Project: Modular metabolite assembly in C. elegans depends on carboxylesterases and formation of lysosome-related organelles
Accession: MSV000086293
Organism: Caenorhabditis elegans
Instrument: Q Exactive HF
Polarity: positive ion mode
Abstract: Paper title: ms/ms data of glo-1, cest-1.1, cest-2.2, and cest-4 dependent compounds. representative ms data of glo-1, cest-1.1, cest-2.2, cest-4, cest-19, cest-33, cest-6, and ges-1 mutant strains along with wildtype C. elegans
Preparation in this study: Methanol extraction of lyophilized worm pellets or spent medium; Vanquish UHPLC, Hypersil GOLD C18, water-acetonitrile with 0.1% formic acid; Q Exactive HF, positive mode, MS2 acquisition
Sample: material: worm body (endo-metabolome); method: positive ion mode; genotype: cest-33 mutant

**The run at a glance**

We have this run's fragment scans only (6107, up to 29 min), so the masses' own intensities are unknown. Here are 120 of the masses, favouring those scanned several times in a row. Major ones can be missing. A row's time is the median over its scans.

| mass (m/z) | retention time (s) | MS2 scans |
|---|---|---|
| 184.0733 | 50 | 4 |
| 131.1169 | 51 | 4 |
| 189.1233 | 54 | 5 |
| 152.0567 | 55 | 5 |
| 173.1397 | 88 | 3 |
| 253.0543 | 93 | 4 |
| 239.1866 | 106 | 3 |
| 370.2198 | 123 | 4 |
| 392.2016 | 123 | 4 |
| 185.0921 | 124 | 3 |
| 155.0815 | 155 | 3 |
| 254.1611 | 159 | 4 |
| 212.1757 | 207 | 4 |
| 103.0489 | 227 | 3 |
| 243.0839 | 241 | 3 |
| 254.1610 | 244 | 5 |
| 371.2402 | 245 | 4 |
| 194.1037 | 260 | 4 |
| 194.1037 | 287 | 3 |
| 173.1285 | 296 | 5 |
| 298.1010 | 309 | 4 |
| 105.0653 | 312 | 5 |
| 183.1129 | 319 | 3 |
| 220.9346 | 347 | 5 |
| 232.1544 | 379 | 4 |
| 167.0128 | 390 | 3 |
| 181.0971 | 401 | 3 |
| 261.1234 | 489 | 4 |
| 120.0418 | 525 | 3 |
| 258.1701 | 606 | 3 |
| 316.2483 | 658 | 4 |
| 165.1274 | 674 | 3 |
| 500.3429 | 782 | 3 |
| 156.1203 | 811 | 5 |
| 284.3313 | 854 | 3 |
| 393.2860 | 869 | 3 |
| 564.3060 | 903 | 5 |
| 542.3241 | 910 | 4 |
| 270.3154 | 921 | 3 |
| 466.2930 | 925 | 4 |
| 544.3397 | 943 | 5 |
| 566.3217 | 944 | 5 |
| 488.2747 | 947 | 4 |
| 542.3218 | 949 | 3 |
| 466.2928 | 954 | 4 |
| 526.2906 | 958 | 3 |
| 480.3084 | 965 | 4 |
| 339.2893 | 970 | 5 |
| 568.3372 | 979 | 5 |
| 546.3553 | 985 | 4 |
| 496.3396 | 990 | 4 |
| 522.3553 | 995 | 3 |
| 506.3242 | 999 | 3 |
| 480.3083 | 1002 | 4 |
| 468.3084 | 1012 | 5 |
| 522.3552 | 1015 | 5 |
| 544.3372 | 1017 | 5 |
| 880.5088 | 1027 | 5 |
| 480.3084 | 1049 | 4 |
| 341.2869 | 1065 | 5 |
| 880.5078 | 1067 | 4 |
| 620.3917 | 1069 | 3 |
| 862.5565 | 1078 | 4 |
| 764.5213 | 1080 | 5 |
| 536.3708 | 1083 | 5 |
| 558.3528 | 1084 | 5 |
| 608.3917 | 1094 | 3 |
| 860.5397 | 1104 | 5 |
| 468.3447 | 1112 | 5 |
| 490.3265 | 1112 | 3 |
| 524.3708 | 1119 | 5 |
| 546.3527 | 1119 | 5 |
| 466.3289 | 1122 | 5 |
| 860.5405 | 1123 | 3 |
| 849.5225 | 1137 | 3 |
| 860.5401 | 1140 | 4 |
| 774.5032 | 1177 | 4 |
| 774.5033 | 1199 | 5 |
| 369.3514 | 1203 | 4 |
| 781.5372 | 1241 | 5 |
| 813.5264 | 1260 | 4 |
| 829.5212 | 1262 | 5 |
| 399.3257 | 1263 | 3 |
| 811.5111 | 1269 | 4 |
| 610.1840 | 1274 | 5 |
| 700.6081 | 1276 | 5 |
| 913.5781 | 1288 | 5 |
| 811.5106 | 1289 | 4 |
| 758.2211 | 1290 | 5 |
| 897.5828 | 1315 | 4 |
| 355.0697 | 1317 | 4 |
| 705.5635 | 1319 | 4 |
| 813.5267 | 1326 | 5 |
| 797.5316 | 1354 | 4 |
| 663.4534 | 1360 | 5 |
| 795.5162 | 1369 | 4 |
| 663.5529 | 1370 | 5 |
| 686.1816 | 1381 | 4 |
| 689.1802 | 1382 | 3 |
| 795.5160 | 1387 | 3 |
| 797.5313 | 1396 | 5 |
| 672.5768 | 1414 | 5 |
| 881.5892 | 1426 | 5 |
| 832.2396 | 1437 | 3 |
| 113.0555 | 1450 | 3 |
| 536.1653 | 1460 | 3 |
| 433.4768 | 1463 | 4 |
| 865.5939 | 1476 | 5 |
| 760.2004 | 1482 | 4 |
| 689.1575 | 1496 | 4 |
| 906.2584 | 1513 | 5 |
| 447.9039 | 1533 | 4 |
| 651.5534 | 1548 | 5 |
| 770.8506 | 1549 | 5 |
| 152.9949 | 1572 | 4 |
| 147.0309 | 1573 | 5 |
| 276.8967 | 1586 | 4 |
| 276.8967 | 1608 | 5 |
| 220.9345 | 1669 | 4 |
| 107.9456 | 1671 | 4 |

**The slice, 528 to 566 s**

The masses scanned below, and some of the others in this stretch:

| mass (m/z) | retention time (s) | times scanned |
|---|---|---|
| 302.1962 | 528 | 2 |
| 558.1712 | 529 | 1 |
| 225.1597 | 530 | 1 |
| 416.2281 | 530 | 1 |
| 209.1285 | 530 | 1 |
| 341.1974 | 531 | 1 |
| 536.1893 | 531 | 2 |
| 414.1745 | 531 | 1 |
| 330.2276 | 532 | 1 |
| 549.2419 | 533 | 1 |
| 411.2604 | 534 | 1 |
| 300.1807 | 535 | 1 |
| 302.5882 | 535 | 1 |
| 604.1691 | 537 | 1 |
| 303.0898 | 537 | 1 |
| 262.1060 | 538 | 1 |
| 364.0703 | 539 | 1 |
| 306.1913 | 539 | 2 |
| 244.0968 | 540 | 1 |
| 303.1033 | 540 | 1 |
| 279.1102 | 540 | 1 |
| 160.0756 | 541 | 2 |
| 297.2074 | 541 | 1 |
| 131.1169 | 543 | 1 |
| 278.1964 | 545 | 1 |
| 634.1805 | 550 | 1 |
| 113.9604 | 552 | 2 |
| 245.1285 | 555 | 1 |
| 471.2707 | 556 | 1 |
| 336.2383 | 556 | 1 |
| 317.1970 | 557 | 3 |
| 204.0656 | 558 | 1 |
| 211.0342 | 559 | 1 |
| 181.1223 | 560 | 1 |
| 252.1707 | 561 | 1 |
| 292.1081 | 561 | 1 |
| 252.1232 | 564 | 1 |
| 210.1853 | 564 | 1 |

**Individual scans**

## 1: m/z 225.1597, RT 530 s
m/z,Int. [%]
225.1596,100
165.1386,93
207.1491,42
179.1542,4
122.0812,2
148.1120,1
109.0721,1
Likely formula C12H20N2O2 ([M+H]+, ion C12H21N2O2+). (p = 0.96).
Peak assignments: 225.1596: C12H21N2O2+ (precursor); 207.1491: C12H19N2O+; 165.1386: C10H17N2+

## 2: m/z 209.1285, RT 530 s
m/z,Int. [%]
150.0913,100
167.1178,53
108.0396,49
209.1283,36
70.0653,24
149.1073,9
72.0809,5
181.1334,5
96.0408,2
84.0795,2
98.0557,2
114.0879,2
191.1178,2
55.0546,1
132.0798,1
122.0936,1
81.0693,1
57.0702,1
The ion is C11H17N2O2+. (p = 0.97).
Peak assignments: 209.1283: C11H17N2O2+ (precursor); 181.1334: C10H17N2O+; 167.1178: C9H15N2O+; 150.0913: C9H12NO+; 149.1073: C9H13N2+; 72.0809: C4H10N+; 70.0653: C4H8N+

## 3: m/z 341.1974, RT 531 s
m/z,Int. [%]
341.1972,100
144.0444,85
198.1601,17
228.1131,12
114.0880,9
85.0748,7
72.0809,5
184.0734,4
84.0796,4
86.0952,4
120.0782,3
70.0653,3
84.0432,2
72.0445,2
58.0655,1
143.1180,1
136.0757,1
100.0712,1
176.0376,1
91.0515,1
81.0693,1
Best ion formula, uncertain: C19H25N4O2+. (p = 0.51).
Peak assignments: 341.1972: C19H25N4O2+ (precursor); 228.1131: C15H16O2+•; 144.0444: C9H6NO+; 86.0952: C5H12N+; 85.0748: C4H9N2+; 84.0796: C5H10N+; 72.0809: C4H10N+

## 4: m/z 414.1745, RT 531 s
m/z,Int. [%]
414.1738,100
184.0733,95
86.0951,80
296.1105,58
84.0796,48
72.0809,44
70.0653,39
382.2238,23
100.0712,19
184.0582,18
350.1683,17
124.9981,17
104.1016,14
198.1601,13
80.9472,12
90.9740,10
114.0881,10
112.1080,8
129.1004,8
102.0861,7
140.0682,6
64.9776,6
By mass alone: 72.0809 C4H10N+.

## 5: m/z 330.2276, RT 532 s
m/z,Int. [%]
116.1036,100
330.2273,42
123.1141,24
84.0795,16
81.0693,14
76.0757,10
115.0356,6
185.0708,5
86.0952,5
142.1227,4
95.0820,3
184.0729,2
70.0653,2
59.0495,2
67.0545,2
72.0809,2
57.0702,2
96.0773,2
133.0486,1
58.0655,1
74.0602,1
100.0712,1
By mass alone: 81.0693 C6H9+, 76.0757 C3H10NO+.

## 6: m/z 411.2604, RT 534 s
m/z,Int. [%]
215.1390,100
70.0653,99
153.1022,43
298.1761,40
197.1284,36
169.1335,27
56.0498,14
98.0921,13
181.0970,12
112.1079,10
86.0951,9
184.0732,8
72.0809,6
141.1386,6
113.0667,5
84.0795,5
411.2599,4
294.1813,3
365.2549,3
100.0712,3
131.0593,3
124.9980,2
Likely formula C20H34N4O5 ([M+H]+, ion C20H35N4O5+). (p = 0.98). Likely class: Polypeptides.
Peak assignments: 411.2599: C20H35N4O5+ (precursor); 298.1761: C16H26O5+•; 215.1390: C10H19N2O3+; 197.1284: C10H17N2O2+; 181.0970: C9H13N2O2+; 169.1335: C9H17N2O+; 153.1022: C8H13N2O+; 141.1386: C8H17N2+; 86.0951: C5H12N+; 84.0795: C5H10N+; 72.0809: C4H10N+; 70.0653: C4H8N+; 56.0498: C3H6N+

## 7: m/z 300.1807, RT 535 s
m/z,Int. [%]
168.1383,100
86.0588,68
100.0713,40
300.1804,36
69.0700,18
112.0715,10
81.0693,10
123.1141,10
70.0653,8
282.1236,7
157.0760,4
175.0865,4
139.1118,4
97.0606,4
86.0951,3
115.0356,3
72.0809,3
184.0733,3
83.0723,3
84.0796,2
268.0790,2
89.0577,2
Best ion formula, uncertain: C15H26NO5+. This scan alone may not settle the call. (p = 0.78).
Peak assignments: 300.1804: C15H26NO5+ (precursor); 168.1383: C10H18NO+; 86.0588: C4H8NO+; 81.0693: C6H9+; 70.0653: C4H8N+; 69.0700: C5H9+

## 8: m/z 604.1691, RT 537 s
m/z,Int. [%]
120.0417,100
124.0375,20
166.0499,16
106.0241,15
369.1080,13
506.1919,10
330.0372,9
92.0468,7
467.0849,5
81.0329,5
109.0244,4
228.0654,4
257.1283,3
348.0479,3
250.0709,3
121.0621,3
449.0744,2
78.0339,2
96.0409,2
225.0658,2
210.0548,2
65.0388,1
Likely formula C27H30N3O11P ([M+H]+, ion C27H31N3O11P+). (p = 0.98).
Ranked candidates for C27H30N3O11P [M+H]+: NCCc1ccc(OC2OC(COC(=O)c3ccccc3N)C(O)C(OP(=O)(O)O)C2OC(=O)c2cccnc2)cc1 9%; NCCc1ccc(OC2OC(COC(=O)c3cccnc3)C(O)C(OP(=O)(O)O)C2OC(=O)c2ccccc2N)cc1 (in silico) 5%; not listed 86%
Peak assignments: 467.0849: C26H15N2O7+; 369.1080: C17H22O7P+; 166.0499: C8H8NO3+; 81.0329: C5H5O+

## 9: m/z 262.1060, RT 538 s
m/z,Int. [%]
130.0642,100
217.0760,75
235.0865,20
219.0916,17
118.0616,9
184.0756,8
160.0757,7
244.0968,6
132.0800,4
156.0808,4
Mass differences fit C5H8O4 to 130.0642. By mass alone: 130.0642 C9H8N+.

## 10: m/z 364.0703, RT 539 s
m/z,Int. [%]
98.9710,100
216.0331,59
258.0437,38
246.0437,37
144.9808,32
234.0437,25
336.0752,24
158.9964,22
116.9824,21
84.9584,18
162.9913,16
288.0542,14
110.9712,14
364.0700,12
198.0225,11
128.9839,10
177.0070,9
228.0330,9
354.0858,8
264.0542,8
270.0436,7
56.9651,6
Reads as metal adduct ion. (p = 0.65)

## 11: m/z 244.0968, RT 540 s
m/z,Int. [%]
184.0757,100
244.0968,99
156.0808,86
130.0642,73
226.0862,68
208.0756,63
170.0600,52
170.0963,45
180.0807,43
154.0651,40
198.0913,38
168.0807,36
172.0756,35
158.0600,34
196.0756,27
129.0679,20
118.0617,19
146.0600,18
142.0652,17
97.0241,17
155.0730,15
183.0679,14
Mass differences fit H2O to 226.0862, 2 H2O to 208.0756, C2H4O2 to 184.0757, C2H2O3 to 170.0963. By mass alone: 130.0642 C9H8N+.

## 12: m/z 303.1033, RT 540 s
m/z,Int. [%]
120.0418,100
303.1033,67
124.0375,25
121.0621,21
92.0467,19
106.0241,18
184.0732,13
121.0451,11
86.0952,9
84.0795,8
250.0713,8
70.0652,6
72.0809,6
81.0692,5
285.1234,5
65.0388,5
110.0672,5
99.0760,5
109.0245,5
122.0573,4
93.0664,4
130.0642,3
By mass alone: 81.0692 C6H9+, 72.0809 C4H10N+, 70.0652 C4H8N+.

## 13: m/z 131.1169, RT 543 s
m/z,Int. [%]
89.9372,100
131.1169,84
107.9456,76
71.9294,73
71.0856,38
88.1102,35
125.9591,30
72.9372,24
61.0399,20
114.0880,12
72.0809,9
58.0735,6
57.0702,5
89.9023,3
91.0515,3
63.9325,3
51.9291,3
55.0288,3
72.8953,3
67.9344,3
Mass differences fit HNCO to 88.1102. By mass alone: 72.0809 C4H10N+, 71.0856 C5H11+.

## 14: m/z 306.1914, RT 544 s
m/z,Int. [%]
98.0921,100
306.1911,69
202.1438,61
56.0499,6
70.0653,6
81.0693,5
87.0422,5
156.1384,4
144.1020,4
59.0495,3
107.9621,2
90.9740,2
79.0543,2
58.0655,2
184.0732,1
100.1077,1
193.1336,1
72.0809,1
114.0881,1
Likely formula C14H27NO6 ([M+H]+, ion C14H28NO6+).

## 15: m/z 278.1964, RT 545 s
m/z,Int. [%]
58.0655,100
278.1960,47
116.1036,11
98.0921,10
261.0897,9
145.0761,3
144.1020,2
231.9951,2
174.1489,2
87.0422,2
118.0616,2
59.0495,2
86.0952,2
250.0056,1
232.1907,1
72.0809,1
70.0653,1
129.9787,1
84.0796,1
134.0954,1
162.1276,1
Best ion formula, uncertain: C13H28NO5+. (p = 0.67).
Peak assignments: 278.1960: C13H28NO5+ (precursor); 58.0655: C3H8N+

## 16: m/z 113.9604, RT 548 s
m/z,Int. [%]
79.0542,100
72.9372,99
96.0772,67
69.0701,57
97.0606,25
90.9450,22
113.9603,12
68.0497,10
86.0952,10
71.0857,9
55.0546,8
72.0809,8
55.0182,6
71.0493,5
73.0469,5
Unknown.

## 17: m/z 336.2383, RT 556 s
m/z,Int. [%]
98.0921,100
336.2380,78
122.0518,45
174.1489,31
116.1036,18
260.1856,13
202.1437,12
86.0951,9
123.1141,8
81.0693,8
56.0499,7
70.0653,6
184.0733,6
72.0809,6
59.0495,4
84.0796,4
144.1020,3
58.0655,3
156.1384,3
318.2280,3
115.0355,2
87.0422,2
By mass alone: 81.0693 C6H9+, 72.0809 C4H10N+.

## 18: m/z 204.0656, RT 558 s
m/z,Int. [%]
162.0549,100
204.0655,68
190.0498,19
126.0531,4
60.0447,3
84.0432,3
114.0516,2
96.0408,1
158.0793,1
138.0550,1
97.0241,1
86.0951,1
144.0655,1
Likely formula C11H9NO3 ([M+H]+, ion C11H10NO3+). (p = 0.97).
Ranked candidates for C11H9NO3 [M+H]+: methyl 4-oxo-1H-quinoline-2-carboxylate, COC(=O)c1cc(=O)c2ccccc2[nH]1 17%; not listed 83%
Peak assignments: 204.0655: C11H10NO3+ (precursor); 190.0498: C10H8NO3+; 162.0549: C9H8NO2+

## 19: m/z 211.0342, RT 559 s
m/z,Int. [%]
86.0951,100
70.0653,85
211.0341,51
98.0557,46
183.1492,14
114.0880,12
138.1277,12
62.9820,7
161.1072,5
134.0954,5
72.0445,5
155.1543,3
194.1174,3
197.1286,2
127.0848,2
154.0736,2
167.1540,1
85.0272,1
No annotation.

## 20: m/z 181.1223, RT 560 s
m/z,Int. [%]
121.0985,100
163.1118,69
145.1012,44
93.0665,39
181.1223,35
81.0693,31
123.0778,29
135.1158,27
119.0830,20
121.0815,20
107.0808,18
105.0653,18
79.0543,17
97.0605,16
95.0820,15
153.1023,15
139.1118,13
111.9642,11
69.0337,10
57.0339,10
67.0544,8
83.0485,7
The ion is C11H17O2+. This scan alone may not settle the call. Some main peaks are unassigned, so the spectrum may be mixed.

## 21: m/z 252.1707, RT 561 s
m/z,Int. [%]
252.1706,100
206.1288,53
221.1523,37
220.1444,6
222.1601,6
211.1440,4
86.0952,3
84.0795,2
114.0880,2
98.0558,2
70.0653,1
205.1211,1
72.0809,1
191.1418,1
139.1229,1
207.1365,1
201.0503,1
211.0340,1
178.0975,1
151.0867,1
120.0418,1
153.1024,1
Best ion formula, uncertain: C13H22N3O2+. Another ion of the same compound would help confirm this.

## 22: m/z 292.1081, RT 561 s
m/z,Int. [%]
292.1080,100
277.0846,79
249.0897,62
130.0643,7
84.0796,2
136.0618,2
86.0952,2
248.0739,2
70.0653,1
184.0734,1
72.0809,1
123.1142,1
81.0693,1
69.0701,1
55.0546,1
Likely formula C17H13N3O2 ([M+H]+, ion C17H14N3O2+).

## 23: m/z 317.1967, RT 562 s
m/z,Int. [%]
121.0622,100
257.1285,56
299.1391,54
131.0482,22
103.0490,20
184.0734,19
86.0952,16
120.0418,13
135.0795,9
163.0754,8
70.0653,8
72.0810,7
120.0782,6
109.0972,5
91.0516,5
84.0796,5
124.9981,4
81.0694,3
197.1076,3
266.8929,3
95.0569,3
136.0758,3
Not annotated.

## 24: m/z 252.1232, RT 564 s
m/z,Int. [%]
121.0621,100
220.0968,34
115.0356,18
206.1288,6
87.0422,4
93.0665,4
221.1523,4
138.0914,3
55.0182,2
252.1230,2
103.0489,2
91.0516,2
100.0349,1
Best ion formula, uncertain: C13H18NO4+. This spectrum alone may not be enough to confirm it. Some main peaks are unassigned, so the spectrum may be mixed.

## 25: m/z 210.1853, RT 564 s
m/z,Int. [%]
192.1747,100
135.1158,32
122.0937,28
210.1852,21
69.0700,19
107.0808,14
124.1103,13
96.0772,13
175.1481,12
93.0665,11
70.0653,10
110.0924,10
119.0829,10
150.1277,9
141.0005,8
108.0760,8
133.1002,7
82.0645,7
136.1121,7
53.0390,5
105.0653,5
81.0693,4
Likely formula C13H23NO ([M+H]+, ion C13H24NO+). (p = 0.80).
Peak assignments: 210.1852: C13H24NO+ (precursor); 192.1747: C13H22N+; 175.1481: C13H19+; 150.1277: C10H16N+; 136.1121: C9H14N+; 135.1158: C10H15+; 133.1002: C10H13+; 82.0645: C5H8N+; 81.0693: C6H9+; 70.0653: C4H8N+; 69.0700: C5H9+; 53.0390: C4H5+

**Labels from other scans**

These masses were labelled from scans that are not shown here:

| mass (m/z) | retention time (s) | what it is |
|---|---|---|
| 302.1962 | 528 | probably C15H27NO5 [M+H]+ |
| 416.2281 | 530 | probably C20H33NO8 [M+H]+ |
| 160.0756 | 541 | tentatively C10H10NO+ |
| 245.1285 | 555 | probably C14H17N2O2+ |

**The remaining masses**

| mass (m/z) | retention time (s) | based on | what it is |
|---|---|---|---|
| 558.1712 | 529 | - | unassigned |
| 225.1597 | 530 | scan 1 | probably C12H20N2O2 [M+H]+ |
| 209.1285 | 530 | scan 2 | C11H17N2O2+ |
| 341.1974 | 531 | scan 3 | tentatively C19H25N4O2+ |
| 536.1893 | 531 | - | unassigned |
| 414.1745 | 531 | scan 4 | unassigned |
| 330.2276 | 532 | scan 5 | unassigned |
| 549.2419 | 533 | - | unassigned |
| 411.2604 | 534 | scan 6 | probably C20H34N4O5 [M+H]+ |
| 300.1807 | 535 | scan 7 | tentatively C15H26NO5+ |
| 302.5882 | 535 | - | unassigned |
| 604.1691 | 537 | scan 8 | probably C27H30N3O11P [M+H]+ |
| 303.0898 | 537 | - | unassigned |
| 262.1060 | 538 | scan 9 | unassigned |
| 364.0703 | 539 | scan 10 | probably a metal adduct ion |
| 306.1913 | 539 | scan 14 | probably C14H27NO6 [M+H]+ |
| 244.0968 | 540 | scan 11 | unassigned |
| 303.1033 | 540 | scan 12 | unassigned |
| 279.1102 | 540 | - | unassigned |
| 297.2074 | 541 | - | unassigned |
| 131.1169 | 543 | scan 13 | unassigned |
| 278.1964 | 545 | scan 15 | tentatively C13H28NO5+ |
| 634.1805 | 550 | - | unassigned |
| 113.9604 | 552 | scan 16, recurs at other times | unassigned (perhaps background, or a peak's tail) |
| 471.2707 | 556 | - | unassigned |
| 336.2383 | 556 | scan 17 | unassigned |
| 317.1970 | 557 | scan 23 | unassigned |
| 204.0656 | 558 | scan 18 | probably C11H9NO3 [M+H]+ |
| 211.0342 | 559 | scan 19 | unassigned |
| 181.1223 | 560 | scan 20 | probably C11H17O2+ (the spectrum may be mixed) |
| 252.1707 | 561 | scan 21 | tentatively C13H22N3O2+ |
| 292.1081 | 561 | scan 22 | probably C17H13N3O2 [M+H]+ |
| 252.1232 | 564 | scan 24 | tentatively C13H18NO4+ (the spectrum may be mixed) |
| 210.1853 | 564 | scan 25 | probably C13H23NO [M+H]+ |